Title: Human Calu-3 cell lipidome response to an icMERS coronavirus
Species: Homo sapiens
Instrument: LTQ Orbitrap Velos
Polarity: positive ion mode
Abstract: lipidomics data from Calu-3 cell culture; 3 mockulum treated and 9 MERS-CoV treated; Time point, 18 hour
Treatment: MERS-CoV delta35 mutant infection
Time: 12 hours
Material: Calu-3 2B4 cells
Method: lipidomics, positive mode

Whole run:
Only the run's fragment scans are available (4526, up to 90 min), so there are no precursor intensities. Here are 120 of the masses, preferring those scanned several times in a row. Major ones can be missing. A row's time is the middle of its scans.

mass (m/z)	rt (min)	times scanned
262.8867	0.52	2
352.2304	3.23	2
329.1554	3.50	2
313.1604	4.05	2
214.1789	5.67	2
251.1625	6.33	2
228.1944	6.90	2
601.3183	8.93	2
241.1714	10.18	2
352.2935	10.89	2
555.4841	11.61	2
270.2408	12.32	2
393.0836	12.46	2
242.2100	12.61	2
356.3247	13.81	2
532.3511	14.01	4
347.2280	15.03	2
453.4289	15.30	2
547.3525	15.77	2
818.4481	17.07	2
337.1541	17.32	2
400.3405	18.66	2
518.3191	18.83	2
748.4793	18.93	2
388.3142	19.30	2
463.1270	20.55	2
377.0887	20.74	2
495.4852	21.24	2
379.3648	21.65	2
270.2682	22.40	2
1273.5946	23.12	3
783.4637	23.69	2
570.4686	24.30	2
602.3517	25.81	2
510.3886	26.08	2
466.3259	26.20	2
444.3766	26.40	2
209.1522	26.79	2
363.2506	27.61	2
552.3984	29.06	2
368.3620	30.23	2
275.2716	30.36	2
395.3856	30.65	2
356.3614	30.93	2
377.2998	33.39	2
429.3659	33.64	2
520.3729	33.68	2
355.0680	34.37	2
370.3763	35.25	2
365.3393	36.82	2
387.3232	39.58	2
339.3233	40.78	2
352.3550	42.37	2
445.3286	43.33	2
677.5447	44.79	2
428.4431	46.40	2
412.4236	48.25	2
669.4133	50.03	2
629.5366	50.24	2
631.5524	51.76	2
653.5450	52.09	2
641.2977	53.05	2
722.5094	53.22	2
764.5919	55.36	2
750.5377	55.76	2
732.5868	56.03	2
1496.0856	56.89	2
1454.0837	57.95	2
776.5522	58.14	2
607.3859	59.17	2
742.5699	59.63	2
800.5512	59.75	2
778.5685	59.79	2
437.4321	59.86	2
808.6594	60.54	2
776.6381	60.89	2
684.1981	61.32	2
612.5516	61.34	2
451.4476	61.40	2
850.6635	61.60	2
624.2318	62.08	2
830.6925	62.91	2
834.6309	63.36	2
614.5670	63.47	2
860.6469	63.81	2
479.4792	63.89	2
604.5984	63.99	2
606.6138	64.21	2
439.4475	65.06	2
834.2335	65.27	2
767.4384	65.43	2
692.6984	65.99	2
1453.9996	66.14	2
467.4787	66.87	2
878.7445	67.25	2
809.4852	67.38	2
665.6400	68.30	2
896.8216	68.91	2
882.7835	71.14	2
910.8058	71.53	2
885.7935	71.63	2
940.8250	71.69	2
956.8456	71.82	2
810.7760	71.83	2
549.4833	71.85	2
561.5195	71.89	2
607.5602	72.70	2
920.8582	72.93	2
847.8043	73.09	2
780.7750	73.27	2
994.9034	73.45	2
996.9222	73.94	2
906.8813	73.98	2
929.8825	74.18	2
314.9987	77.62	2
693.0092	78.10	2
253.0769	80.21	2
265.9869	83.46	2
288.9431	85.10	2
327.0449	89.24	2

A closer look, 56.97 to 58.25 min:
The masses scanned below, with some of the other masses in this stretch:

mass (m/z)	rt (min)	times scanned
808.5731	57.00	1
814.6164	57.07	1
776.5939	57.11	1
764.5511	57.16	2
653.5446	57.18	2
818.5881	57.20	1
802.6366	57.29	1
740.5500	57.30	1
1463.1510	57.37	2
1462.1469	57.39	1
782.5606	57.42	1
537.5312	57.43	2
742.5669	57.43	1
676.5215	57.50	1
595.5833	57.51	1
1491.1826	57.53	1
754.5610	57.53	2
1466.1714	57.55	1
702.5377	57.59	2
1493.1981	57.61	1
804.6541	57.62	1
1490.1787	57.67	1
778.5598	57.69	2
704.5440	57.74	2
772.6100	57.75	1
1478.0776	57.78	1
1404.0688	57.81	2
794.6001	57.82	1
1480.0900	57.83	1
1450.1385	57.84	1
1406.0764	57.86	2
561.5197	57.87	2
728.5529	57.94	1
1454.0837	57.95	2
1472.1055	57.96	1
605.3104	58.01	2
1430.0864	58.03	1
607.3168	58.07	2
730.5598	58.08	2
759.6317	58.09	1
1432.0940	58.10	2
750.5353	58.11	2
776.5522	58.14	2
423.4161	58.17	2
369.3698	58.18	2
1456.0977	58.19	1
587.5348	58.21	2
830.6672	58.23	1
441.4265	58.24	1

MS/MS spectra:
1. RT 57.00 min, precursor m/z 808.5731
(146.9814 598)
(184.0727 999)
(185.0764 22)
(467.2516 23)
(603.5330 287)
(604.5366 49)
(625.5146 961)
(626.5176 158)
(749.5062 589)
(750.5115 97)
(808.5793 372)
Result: Ion formula probably C44H84NNaO8P+. A better scan would help confirm this. Confidence 0.62.

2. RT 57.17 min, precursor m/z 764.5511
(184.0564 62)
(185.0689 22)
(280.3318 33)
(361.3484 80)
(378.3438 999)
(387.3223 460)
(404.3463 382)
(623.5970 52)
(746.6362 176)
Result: Ion formula probably C44H79NO7P+. A better scan would help confirm this.

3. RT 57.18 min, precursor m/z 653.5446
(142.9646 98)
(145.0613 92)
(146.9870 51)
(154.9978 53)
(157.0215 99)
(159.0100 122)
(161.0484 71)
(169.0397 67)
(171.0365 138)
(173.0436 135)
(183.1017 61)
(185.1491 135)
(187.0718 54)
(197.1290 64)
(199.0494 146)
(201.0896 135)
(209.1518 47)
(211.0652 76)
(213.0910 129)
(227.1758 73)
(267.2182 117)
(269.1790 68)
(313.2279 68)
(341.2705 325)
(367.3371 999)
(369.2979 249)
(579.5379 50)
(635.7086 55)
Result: Ion formula C43H73O4+; adduct and structure open. A better scan would help confirm this.

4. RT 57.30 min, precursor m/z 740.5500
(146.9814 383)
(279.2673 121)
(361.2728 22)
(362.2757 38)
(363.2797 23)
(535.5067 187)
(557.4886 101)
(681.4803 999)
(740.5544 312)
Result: Ion C40H80NNaO7P+, likely [M+Na]+ of C40H80NO7P; structure open. Confidence 0.87.

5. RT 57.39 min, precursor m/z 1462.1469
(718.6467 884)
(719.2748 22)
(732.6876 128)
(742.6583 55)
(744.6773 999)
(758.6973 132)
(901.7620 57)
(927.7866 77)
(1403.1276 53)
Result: Ion formula probably C80H164N2NaO14P2+. This ion alone may not settle the call. Some main peaks are unassigned, so the spectrum may be mixed.

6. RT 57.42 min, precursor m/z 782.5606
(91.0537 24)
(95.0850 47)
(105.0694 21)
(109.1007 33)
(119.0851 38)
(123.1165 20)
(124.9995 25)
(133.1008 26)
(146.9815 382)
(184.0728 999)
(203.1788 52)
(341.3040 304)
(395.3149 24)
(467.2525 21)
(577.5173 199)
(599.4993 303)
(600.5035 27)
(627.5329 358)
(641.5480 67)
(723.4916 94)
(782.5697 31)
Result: Ion formula probably C42H82NNaO8P+. Confidence 0.80.

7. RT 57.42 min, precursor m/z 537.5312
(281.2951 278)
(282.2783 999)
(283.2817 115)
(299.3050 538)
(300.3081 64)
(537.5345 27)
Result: Assigned ions: 299.3050 C18H39N2O+, 282.2783 C18H36NO+, 281.2951 C18H37N2+. Tentatively N-[2-(hexadecanoylamino)ethyl]hexadecanamide, CCCCCCCCCCCCCCCC(=O)NCCNC(=O)CCCCCCCCCCCCCCC or a related isomer (C34H68N2O2, [M+H]+). Confidence 0.68. Class: Fatty Acyls.

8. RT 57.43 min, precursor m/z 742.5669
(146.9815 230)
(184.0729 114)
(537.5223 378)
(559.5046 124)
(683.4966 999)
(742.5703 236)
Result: Ion formula probably C40H82NNaO7P+. Confidence 0.71.

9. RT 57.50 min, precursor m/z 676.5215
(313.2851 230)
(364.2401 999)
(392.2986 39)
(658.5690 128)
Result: A weak lead: PE O-32:1, C37H74NO7P, [M+H]+. A better scan would help confirm this. Confidence 0.67.

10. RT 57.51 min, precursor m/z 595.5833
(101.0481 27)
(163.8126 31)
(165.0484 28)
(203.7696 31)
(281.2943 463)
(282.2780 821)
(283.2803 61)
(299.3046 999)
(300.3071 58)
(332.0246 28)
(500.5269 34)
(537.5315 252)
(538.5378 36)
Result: Formula candidates: C36H75N4O2+, score 0.26.

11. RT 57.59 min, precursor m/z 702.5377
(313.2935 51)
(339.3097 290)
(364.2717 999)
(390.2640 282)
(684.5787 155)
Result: Ion formula probably C39H77NO7P+. Confidence 0.64.

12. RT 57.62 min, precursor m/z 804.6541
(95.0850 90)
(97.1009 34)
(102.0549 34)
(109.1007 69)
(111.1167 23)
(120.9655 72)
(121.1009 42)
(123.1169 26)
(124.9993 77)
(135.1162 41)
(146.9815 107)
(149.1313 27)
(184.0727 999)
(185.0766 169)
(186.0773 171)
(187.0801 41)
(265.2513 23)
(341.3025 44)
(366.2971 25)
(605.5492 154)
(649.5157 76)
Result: Low-mass fragments fit 109.1007 C8H13+, 95.0850 C7H11+.

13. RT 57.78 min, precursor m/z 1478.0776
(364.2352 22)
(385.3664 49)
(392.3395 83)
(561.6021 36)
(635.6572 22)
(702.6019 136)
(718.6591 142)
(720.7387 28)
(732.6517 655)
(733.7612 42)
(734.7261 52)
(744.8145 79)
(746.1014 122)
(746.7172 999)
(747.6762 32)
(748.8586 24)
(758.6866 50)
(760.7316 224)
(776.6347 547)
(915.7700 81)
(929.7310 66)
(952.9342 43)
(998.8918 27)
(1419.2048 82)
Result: Ion formula probably C82H156N2NaO14P2+. This ion alone may not settle the call. Some main peaks are unassigned, so the spectrum may be mixed.

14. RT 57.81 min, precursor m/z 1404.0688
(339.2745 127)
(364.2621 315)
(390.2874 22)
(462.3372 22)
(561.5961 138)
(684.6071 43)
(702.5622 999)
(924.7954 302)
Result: Ion formula probably C78H153N2O14P2+. This ion alone may not settle the call. Some main peaks are unassigned, so the spectrum may be mixed.

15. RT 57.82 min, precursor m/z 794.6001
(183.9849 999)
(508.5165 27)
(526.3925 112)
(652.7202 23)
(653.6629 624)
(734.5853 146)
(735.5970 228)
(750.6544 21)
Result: Ion formula probably C46H85NO7P+. Some main peaks are unassigned, so the spectrum may be mixed.

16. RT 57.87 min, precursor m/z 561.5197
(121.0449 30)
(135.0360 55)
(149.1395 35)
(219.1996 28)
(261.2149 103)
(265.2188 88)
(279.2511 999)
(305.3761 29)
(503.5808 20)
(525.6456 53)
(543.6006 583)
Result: Ion formula probably C37H69O3+. A better scan would help confirm this. Some main peaks are unassigned, so the spectrum may be mixed.

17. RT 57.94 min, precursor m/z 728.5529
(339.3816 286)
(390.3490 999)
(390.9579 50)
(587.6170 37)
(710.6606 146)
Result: A weak lead: PE O-36:3, C41H78NO7P, [M+H]+. A better scan would help confirm this. Confidence 0.67.

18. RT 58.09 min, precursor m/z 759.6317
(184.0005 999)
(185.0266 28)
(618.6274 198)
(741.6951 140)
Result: Likely the lipid PE-Cer 41:1;O2 (C43H87N2O6P, [M+H]+). Confidence 0.81.

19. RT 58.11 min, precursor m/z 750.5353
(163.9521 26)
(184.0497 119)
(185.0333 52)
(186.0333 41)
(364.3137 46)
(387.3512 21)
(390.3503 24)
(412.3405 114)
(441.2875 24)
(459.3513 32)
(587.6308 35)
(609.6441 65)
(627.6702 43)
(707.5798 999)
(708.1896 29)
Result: Ion formula C41H78NNaO7P+; adduct and structure open. A better scan would help confirm this. Some main peaks are unassigned, so the spectrum may be mixed.

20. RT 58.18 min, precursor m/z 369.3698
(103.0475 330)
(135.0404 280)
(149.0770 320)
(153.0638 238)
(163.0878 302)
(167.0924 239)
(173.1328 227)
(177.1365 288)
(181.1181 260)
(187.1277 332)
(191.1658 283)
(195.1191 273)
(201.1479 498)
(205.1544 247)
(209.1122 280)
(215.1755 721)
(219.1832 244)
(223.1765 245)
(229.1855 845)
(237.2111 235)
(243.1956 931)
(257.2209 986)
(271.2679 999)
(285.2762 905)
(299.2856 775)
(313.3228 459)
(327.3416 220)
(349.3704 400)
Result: Ion formula probably C24H49O2+. A better scan would help confirm this. Some main peaks are unassigned, so the spectrum may be mixed.

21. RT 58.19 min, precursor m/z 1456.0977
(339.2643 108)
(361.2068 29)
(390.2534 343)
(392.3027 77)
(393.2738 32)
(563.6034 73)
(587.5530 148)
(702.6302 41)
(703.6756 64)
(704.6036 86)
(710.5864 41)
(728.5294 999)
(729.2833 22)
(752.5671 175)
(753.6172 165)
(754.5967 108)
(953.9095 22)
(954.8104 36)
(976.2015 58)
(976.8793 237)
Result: Ion formula probably C82H157N2O14P2+. This ion alone may not settle the call. Some main peaks are unassigned, so the spectrum may be mixed.

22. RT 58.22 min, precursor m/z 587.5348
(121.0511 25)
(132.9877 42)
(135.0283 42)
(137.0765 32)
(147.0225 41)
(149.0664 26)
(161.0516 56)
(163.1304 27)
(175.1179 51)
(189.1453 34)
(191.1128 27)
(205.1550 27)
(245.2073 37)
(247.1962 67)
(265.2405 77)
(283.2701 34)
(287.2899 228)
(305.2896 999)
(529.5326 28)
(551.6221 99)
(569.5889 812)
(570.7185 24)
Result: Ion formula probably C39H71O3+. A better scan would help confirm this. Some main peaks are unassigned, so the spectrum may be mixed.

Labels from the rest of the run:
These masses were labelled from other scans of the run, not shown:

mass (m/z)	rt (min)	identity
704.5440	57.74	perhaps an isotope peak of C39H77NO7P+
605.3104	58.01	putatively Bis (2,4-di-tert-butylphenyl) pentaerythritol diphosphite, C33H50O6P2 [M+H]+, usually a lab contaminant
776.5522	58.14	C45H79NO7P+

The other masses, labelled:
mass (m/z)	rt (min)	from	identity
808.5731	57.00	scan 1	tentatively C44H84NNaO8P+
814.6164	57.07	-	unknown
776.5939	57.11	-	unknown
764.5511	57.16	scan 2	tentatively C44H79NO7P+
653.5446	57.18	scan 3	probably C43H73O4+
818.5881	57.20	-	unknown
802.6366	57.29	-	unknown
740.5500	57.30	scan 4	probably C40H80NO7P [M+Na]+
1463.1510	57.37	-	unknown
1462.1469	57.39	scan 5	tentatively C80H164N2NaO14P2+ (the spectrum may be mixed)
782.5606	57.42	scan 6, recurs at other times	tentatively C42H82NNaO8P+ (perhaps background, or a peak's tail)
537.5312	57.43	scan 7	tentatively N-[2-(hexadecanoylamino)ethyl]hexadecanamide or an isomer, C34H68N2O2 [M+H]+, usually a lab contaminant
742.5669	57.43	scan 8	tentatively C40H82NNaO7P+
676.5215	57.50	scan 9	tentatively PE O-32:1, C37H74NO7P [M+H]+
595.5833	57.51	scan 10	unknown
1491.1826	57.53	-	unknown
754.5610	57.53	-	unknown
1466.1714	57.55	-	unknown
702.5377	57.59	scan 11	tentatively C39H77NO7P+
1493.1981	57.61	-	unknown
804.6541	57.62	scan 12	unknown
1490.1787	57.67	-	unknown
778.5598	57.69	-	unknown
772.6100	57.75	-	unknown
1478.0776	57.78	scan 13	tentatively C82H156N2NaO14P2+ (the spectrum may be mixed)
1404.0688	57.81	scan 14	tentatively C78H153N2O14P2+ (the spectrum may be mixed)
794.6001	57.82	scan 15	tentatively C46H85NO7P+ (the spectrum may be mixed)
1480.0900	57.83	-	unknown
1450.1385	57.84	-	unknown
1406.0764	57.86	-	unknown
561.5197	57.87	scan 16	tentatively C37H69O3+ (the spectrum may be mixed)
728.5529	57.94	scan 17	tentatively PE O-36:3, C41H78NO7P [M+H]+
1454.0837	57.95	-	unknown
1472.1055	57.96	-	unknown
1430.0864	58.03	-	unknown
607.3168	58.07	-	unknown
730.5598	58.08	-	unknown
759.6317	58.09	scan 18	likely PE-Cer 41:1;O2, C43H87N2O6P [M+H]+
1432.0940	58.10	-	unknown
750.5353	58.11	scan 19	probably C41H78NNaO7P+ (the spectrum may be mixed)
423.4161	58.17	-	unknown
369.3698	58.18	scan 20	tentatively C24H49O2+ (the spectrum may be mixed)
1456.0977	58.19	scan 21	tentatively C82H157N2O14P2+ (the spectrum may be mixed)
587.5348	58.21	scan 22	tentatively C39H71O3+ (the spectrum may be mixed)
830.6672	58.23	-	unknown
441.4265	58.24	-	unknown